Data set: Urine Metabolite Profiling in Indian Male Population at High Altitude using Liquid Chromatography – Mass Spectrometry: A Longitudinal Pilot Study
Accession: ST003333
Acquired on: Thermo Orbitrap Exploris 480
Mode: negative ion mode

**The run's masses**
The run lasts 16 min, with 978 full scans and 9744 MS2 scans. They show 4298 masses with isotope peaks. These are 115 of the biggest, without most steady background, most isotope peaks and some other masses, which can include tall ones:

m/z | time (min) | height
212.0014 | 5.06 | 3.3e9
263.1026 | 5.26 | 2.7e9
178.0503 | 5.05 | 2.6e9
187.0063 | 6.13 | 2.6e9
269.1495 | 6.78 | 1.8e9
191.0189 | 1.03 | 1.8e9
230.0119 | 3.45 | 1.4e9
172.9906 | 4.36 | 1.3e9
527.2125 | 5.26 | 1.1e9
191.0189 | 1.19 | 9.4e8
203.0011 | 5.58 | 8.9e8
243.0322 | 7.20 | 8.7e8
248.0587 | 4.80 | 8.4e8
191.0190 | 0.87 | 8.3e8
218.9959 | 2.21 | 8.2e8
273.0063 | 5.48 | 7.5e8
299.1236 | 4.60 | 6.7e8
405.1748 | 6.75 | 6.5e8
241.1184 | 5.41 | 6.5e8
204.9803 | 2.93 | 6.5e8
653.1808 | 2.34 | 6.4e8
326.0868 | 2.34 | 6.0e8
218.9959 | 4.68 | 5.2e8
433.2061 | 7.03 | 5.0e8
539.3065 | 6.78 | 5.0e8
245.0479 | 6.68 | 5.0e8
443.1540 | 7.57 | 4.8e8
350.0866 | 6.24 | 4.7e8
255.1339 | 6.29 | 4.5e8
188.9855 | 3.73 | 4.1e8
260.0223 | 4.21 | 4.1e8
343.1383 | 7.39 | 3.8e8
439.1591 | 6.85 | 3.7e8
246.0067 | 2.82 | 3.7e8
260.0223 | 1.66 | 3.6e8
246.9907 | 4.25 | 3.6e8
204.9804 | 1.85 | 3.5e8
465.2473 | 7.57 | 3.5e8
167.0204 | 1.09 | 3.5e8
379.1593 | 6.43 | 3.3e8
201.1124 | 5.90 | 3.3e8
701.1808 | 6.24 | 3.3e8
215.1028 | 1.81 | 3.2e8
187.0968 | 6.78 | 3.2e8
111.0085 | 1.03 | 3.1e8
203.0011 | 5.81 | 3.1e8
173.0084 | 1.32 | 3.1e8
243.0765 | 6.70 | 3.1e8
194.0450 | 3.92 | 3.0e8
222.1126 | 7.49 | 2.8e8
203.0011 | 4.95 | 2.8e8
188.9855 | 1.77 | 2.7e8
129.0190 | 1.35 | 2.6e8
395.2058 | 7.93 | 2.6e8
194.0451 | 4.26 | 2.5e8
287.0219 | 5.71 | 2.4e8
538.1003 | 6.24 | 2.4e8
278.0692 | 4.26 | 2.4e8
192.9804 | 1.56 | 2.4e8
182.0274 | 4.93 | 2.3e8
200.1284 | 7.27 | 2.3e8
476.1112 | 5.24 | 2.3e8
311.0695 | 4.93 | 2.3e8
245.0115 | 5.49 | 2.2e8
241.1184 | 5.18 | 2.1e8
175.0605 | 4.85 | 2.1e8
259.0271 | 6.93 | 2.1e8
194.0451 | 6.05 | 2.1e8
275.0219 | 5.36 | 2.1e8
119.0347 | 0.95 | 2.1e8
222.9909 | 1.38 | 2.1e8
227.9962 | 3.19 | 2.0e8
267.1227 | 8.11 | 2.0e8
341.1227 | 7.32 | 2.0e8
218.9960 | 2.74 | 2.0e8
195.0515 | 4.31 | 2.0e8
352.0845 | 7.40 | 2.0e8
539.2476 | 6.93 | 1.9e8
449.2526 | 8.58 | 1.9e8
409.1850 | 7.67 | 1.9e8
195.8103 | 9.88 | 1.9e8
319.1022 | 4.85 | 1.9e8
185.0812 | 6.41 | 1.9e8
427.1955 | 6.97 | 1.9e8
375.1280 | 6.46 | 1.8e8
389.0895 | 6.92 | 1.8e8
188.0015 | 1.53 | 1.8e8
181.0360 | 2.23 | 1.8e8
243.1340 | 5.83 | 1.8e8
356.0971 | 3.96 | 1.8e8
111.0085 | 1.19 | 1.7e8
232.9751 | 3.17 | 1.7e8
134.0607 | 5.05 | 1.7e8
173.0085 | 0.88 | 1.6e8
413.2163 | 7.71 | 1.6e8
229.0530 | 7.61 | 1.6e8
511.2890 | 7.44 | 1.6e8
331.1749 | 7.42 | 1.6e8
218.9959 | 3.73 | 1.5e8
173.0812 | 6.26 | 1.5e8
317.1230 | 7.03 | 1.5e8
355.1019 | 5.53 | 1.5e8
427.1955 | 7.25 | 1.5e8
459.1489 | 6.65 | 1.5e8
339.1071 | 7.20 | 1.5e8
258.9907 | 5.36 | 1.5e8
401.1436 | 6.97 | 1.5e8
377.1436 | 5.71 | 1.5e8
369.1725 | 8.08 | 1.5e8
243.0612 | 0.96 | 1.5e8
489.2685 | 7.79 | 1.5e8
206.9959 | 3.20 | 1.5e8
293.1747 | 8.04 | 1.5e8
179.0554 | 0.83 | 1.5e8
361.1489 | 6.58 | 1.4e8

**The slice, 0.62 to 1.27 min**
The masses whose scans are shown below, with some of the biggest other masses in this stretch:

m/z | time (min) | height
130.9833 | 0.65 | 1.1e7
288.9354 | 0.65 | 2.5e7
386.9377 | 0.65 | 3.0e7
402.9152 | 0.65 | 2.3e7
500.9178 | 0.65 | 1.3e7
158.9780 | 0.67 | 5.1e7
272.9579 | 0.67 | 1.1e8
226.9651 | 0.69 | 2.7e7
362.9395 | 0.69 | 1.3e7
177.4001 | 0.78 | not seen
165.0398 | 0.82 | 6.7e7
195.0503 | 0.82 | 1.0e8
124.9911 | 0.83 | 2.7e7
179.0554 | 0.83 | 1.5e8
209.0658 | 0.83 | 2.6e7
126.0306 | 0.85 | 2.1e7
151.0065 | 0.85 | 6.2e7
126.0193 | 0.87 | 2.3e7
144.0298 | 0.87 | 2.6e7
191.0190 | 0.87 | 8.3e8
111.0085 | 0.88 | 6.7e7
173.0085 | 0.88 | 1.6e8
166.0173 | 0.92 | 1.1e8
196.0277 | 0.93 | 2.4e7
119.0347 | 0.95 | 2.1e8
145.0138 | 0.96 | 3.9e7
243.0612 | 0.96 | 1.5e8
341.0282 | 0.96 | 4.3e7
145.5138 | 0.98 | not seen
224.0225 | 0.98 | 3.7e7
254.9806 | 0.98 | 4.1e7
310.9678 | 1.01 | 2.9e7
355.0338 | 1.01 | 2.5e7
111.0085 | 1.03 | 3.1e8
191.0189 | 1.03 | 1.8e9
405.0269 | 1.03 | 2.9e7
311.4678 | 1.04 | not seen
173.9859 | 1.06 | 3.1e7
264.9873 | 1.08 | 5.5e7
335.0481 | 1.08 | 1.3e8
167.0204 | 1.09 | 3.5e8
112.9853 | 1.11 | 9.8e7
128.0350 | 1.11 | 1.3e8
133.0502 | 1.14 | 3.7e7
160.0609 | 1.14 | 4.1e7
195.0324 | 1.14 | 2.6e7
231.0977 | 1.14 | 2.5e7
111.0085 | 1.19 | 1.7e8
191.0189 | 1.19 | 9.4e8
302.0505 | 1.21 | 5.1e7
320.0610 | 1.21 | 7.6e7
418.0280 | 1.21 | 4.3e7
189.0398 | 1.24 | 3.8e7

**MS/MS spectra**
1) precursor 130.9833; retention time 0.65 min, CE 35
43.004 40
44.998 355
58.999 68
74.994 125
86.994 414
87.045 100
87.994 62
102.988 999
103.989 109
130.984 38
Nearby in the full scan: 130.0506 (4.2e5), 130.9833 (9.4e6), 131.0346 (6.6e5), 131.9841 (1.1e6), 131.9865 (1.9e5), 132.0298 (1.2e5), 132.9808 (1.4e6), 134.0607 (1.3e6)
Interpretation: Reads as magnesium adduct ion (MgC2H3O5-).

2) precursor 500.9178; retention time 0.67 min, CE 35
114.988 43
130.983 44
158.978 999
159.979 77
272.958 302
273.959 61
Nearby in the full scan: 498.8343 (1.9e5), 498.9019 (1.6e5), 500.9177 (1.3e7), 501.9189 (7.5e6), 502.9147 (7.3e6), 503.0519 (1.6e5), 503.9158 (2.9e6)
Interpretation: Reads as inorganic or metal-containing ion.

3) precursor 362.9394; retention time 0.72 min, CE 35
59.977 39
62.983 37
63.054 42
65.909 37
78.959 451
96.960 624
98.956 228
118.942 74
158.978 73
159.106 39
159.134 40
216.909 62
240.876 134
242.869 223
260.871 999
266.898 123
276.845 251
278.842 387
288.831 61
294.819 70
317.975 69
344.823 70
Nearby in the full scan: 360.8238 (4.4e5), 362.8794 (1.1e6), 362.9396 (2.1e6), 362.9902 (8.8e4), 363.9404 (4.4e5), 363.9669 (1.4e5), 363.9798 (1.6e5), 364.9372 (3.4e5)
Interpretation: Reads as inorganic or metal-containing ion.

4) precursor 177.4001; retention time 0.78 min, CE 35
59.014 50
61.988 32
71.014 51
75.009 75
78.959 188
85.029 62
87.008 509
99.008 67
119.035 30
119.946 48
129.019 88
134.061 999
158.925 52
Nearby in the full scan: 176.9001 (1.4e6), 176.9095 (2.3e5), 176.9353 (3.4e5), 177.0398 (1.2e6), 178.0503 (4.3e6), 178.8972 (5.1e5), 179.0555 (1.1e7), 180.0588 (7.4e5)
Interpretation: No formula scored well. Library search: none.

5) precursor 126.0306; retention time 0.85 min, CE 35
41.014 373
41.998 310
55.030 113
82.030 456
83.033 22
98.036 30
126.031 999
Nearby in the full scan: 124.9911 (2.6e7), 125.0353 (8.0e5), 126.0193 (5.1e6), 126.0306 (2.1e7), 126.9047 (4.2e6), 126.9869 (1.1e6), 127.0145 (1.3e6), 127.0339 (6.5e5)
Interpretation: C4H4N3O2-; most likely C4H5N3O2 as [M-H]-. No structure assigned.
Peak formulas, by exact mass: m/z 41.998 CNO-; m/z 55.030 C2H3N2-; m/z 98.036 C3H4N3O-; m/z 126.031 C4H4N3O2- (precursor)
Structure candidates for C4H5N3O2 [M-H]-, most likely first: 12% 6-Azathymine, Cc1n[nH]c(=O)[nH]c1=O; 9% 2-amino-1-methylimidazole-4,5-dione, CN1C(=N)NC(=O)C1=O; 4% 5-imino-1-methylimidazolidine-2,4-dione, CN1C(=N)C(=O)NC1=O; 75% something else

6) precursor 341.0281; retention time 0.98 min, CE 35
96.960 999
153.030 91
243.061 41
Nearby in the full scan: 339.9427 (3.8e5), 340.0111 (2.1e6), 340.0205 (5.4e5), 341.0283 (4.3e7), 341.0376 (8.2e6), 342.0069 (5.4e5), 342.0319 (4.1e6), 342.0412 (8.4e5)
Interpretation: Best ion formula, uncertain: C9H13N2O10S-.
Peak formulas, by exact mass: m/z 96.960 HO4S-; m/z 153.030 C6H5N2O3-; m/z 243.061 C9H11N2O6-

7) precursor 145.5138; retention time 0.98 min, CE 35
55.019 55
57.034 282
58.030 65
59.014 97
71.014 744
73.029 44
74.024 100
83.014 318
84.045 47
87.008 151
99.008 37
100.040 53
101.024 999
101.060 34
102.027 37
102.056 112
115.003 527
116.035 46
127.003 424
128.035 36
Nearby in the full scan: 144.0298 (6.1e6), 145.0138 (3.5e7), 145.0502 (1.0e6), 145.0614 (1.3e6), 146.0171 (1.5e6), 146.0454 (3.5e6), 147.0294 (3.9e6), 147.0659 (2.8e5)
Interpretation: No formula scored well. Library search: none.

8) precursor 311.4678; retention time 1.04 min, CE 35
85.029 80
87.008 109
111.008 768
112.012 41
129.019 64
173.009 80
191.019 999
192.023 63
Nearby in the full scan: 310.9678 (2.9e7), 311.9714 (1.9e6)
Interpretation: Fragments with one fitting formula: 111.008 C5H3O3-, 87.008 C3H3O3-, 85.029 C4H5O2-. No formula scored well. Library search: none.

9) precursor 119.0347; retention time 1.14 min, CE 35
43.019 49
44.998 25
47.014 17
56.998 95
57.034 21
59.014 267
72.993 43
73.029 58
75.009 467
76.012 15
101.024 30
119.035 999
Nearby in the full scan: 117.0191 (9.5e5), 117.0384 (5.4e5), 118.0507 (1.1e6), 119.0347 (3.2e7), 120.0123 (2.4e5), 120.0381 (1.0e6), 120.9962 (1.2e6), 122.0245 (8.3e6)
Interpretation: Ion formula C4H7O4-; adduct and structure open.
Peak formulas, by exact mass: m/z 43.019 C2H3O-; m/z 44.998 CHO2-; m/z 56.998 C2HO2-; m/z 57.034 C3H5O-; m/z 59.014 C2H3O2-; m/z 72.993 C2HO3-; m/z 73.029 C3H5O2-; m/z 75.009 C2H3O3-; m/z 101.024 C4H5O3-; m/z 119.035 C4H7O4- (precursor)

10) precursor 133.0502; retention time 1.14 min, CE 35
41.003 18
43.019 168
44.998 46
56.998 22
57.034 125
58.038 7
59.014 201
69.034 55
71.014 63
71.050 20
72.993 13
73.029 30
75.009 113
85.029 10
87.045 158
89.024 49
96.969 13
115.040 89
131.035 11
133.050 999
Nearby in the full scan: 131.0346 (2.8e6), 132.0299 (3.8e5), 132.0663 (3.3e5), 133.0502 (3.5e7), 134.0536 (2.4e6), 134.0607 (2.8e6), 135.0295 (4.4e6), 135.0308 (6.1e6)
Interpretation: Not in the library, but it fragments like Mevalonate (CC(O)(CCO)CC(=O)O) offset by -14.0157 = -CH2. Ion C5H9O4-, neutral C5H10O4. Suggests one CH2 fewer (demethylated form or lower homolog). Treat the relationship as a lead only.
Peak formulas, by exact mass: m/z 43.019 C2H3O-; m/z 44.998 CHO2-; m/z 56.998 C2HO2-; m/z 57.034 C3H5O-; m/z 59.014 C2H3O2-; m/z 69.034 C4H5O-; m/z 71.014 C3H3O2-; m/z 71.050 C4H7O-; m/z 72.993 C2HO3-; m/z 73.029 C3H5O2-; m/z 75.009 C2H3O3-; m/z 85.029 C4H5O2-; m/z 87.045 C4H7O2-; m/z 115.040 C5H7O3-; m/z 133.050 C5H9O4- (precursor)

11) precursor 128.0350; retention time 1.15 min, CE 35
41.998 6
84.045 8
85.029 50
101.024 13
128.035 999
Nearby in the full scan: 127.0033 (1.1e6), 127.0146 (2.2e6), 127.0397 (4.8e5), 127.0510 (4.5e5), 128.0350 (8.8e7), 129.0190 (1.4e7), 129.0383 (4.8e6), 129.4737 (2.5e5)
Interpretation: Ion formula C5H6NO3-; adduct and structure open. Possibly formed in the source.
Peak formulas, by exact mass: m/z 41.998 CNO-; m/z 84.045 C4H6NO-; m/z 85.029 C4H5O2-; m/z 101.024 C4H5O3-; m/z 128.035 C5H6NO3- (precursor)

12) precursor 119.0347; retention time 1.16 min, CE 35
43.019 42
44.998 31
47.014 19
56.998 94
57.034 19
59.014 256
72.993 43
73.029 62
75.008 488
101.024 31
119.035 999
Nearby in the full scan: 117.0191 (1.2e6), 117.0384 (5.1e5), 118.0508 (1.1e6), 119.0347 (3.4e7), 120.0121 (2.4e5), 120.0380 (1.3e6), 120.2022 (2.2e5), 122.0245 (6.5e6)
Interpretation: Ion formula C4H7O4-; adduct and structure open.
Peak formulas, by exact mass: m/z 43.019 C2H3O-; m/z 44.998 CHO2-; m/z 56.998 C2HO2-; m/z 59.014 C2H3O2-; m/z 72.993 C2HO3-; m/z 73.029 C3H5O2-; m/z 75.008 C2H3O3-; m/z 101.024 C4H5O3-; m/z 119.035 C4H7O4- (precursor)

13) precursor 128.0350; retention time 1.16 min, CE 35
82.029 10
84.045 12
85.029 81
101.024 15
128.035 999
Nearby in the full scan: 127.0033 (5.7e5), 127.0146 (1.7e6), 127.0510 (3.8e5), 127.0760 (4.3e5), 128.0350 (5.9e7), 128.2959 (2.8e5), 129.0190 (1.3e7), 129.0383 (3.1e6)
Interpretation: Ion formula C5H6NO3-; adduct and structure open. Possibly formed in the source.
Peak formulas, by exact mass: m/z 82.029 C4H4NO-; m/z 84.045 C4H6NO-; m/z 85.029 C4H5O2-; m/z 101.024 C4H5O3-; m/z 128.035 C5H6NO3- (precursor)

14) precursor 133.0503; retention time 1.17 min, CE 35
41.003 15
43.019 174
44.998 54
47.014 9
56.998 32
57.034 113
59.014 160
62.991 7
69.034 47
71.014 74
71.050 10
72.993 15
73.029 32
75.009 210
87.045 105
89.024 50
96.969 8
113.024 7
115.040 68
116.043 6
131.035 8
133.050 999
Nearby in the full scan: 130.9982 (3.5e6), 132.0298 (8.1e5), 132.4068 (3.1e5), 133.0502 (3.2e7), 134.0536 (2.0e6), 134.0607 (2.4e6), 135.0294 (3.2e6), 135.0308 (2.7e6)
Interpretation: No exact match. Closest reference: Mevalonate, CC(O)(CCO)CC(=O)O ([M-H]- 147.0663), shifted by -14.0157 (-CH2). Likely C5H10O4, observed as [M-H]-. Most simply one CH2 fewer (demethylated form or lower homolog), position undetermined. Treat the relationship as a lead only.
Peak formulas, by exact mass: m/z 43.019 C2H3O-; m/z 44.998 CHO2-; m/z 56.998 C2HO2-; m/z 57.034 C3H5O-; m/z 59.014 C2H3O2-; m/z 69.034 C4H5O-; m/z 71.014 C3H3O2-; m/z 71.050 C4H7O-; m/z 72.993 C2HO3-; m/z 73.029 C3H5O2-; m/z 75.009 C2H3O3-; m/z 87.045 C4H7O2-; m/z 115.040 C5H7O3-; m/z 133.050 C5H9O4- (precursor)

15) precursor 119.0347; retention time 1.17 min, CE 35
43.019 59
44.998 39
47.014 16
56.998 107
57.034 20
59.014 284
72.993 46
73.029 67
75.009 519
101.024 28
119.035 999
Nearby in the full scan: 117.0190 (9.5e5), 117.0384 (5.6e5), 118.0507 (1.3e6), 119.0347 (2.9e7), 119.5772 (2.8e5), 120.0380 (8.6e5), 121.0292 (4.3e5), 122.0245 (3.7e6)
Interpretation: Ion formula C4H7O4-; adduct and structure open. Likely class: Organooxygen compounds.
Peak formulas, by exact mass: m/z 43.019 C2H3O-; m/z 44.998 CHO2-; m/z 56.998 C2HO2-; m/z 59.014 C2H3O2-; m/z 72.993 C2HO3-; m/z 73.029 C3H5O2-; m/z 75.009 C2H3O3-; m/z 101.024 C4H5O3-; m/z 119.035 C4H7O4- (precursor)

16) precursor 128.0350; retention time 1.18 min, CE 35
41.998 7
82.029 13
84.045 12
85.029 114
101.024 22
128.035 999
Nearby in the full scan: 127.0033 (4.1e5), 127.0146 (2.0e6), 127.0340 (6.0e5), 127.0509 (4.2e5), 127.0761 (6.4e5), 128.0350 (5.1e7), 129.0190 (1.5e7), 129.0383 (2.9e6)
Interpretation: Ion formula C5H6NO3-; adduct and structure open. Possibly formed in the source.
Peak formulas, by exact mass: m/z 41.998 CNO-; m/z 82.029 C4H4NO-; m/z 84.045 C4H6NO-; m/z 85.029 C4H5O2-; m/z 101.024 C4H5O3-; m/z 128.035 C5H6NO3- (precursor)

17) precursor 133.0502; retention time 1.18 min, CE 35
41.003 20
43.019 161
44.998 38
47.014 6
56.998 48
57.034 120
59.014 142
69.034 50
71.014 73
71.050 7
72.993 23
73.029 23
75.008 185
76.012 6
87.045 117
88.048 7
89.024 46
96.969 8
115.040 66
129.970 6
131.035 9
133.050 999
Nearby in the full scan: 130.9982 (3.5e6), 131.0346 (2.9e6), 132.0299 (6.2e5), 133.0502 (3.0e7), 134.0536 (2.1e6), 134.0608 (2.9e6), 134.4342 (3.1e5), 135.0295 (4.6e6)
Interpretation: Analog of Mevalonate (CC(O)(CCO)CC(=O)O); mass difference -14.0157, -CH2. Ion C5H9O4-, neutral C5H10O4. The formula is firmer than the structure.
Peak formulas, by exact mass: m/z 43.019 C2H3O-; m/z 44.998 CHO2-; m/z 56.998 C2HO2-; m/z 57.034 C3H5O-; m/z 59.014 C2H3O2-; m/z 69.034 C4H5O-; m/z 71.014 C3H3O2-; m/z 71.050 C4H7O-; m/z 72.993 C2HO3-; m/z 73.029 C3H5O2-; m/z 75.008 C2H3O3-; m/z 87.045 C4H7O2-; m/z 115.040 C5H7O3-; m/z 133.050 C5H9O4- (precursor)

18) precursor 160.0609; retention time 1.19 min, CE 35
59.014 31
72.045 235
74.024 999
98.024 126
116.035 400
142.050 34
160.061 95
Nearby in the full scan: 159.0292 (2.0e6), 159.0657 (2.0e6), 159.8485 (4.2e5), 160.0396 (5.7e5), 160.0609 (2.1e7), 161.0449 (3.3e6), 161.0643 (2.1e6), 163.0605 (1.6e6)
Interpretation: [M-H]- of C6H11NO4; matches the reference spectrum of CC(=O)NC(C(=O)O)C(C)O.
Peak formulas, by exact mass: m/z 72.045 C3H6NO-; m/z 74.024 C2H4NO2- glycinate; m/z 98.024 C4H4NO2-; m/z 116.035 C4H6NO3-; m/z 160.061 C6H10NO4- (precursor)

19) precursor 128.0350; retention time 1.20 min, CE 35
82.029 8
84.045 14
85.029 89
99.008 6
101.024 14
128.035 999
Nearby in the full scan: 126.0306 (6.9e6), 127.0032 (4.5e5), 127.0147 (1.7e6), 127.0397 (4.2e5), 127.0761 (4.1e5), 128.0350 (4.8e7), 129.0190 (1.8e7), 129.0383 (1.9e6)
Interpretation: Ion formula C5H6NO3-; adduct and structure open. Possibly formed in the source.
Peak formulas, by exact mass: m/z 82.029 C4H4NO-; m/z 84.045 C4H6NO-; m/z 85.029 C4H5O2-; m/z 99.008 C4H3O3-; m/z 101.024 C4H5O3-; m/z 128.035 C5H6NO3- (precursor)

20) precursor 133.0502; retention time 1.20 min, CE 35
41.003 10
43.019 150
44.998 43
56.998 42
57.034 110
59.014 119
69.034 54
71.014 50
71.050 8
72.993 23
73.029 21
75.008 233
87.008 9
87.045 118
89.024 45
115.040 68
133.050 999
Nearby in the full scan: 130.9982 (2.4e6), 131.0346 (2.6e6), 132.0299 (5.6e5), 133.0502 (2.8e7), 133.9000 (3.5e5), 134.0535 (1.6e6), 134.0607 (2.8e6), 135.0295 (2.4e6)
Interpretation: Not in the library, but it fragments like Mevalonate (CC(O)(CCO)CC(=O)O) offset by -14.0157 = -CH2. So [M-H]- of C5H10O4. Probably one CH2 fewer (demethylated form or lower homolog); the site is not known. The scaffold is a hypothesis.
Peak formulas, by exact mass: m/z 43.019 C2H3O-; m/z 44.998 CHO2-; m/z 56.998 C2HO2-; m/z 57.034 C3H5O-; m/z 59.014 C2H3O2-; m/z 69.034 C4H5O-; m/z 71.014 C3H3O2-; m/z 71.050 C4H7O-; m/z 72.993 C2HO3-; m/z 73.029 C3H5O2-; m/z 75.008 C2H3O3-; m/z 87.008 C3H3O3-; m/z 87.045 C4H7O2-; m/z 115.040 C5H7O3-; m/z 133.050 C5H9O4- (precursor)

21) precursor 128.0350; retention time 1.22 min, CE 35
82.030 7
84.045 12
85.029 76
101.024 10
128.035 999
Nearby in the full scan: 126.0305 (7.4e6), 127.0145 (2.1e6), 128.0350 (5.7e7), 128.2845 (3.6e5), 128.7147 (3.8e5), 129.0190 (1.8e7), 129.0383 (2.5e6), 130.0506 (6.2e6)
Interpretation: Ion formula C5H6NO3-; adduct and structure open. Possibly formed in the source.
Peak formulas, by exact mass: m/z 82.030 C4H4NO-; m/z 84.045 C4H6NO-; m/z 85.029 C4H5O2-; m/z 101.024 C4H5O3-; m/z 128.035 C5H6NO3- (precursor)

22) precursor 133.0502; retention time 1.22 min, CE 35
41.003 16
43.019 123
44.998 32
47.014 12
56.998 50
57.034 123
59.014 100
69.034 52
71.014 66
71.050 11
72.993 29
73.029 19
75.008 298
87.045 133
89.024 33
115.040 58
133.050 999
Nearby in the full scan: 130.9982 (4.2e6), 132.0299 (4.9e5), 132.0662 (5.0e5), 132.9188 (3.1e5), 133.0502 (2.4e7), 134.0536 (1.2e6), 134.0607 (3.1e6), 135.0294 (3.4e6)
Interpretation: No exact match. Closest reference: Threonic acid, O=C(O)C(O)C(O)CO ([M-H]- 135.0299), shifted by -1.9793 (+CH2 -O). Formula C5H10O4, [M-H]-. The scaffold is a hypothesis.
Peak formulas, by exact mass: m/z 41.003 C2HO-; m/z 43.019 C2H3O-; m/z 44.998 CHO2-; m/z 56.998 C2HO2-; m/z 57.034 C3H5O-; m/z 59.014 C2H3O2-; m/z 69.034 C4H5O-; m/z 71.014 C3H3O2-; m/z 72.993 C2HO3-; m/z 73.029 C3H5O2-; m/z 75.008 C2H3O3-; m/z 87.045 C4H7O2-; m/z 89.024 C3H5O3-; m/z 115.040 C5H7O3-; m/z 133.050 C5H9O4- (precursor)

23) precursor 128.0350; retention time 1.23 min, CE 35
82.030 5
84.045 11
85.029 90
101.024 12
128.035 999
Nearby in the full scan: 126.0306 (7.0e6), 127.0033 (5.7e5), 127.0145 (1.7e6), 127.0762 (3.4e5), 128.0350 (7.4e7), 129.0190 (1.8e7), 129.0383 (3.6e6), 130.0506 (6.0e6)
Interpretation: Ion formula C5H6NO3-; adduct and structure open.
Peak formulas, by exact mass: m/z 82.030 C4H4NO-; m/z 84.045 C4H6NO-; m/z 85.029 C4H5O2-; m/z 101.024 C4H5O3-; m/z 128.035 C5H6NO3- (precursor)

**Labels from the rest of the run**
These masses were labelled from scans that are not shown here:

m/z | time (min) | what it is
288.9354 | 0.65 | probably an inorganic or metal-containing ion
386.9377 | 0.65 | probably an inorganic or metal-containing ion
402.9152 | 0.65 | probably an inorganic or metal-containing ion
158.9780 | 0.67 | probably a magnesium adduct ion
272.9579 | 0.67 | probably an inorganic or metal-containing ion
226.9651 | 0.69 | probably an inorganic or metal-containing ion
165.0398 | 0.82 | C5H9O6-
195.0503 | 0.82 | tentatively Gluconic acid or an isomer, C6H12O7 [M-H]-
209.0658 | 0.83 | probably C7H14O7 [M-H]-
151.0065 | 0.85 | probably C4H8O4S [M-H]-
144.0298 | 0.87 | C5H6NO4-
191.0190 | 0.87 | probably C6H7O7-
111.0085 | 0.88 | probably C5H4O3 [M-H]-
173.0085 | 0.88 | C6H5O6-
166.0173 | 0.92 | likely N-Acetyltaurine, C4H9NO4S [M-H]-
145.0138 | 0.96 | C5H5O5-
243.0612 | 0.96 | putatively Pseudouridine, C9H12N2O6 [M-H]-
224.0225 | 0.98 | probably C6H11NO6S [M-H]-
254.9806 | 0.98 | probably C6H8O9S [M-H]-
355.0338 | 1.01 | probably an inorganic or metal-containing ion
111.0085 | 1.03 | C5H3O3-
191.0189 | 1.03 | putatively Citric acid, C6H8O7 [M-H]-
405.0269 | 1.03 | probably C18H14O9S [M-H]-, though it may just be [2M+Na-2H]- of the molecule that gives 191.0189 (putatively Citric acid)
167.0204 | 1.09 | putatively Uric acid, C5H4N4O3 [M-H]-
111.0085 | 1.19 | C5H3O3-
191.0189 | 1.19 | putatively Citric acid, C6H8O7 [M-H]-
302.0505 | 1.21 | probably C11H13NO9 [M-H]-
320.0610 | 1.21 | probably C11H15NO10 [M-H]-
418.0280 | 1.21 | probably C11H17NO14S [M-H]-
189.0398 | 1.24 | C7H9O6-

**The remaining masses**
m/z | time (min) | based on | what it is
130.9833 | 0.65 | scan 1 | probably a magnesium adduct ion
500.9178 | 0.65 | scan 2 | probably an inorganic or metal-containing ion
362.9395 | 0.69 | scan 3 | probably an inorganic or metal-containing ion
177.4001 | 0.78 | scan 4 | unassigned
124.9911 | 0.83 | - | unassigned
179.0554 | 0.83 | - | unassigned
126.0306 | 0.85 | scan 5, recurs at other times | probably C4H5N3O2 [M-H]- (perhaps background, or a peak's tail)
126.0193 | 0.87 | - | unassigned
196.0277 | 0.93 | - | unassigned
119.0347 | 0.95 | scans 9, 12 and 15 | C4H7O4-
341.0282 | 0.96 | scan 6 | tentatively C9H13N2O10S-
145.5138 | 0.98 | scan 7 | unassigned
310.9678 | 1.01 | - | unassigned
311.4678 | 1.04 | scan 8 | unassigned
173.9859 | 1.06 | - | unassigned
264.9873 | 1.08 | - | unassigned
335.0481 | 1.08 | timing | probably [2M-H]- of the molecule that gives 167.0204 (putatively Uric acid)
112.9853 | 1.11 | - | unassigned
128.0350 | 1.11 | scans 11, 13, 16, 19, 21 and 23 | C5H6NO3-
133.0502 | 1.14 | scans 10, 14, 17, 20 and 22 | probably C5H10O4 [M-H]-
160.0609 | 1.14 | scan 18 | putatively CC(=O)NC(C(=O)O)C(C)O, C6H11NO4 [M-H]-
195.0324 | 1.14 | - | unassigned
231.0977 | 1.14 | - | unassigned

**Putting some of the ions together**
- At 1.09 min, 2 masses probably come from one molecule, putatively Uric acid (C5H4N4O3): 167.0204 [M-H]- and 335.0481 [2M-H]-.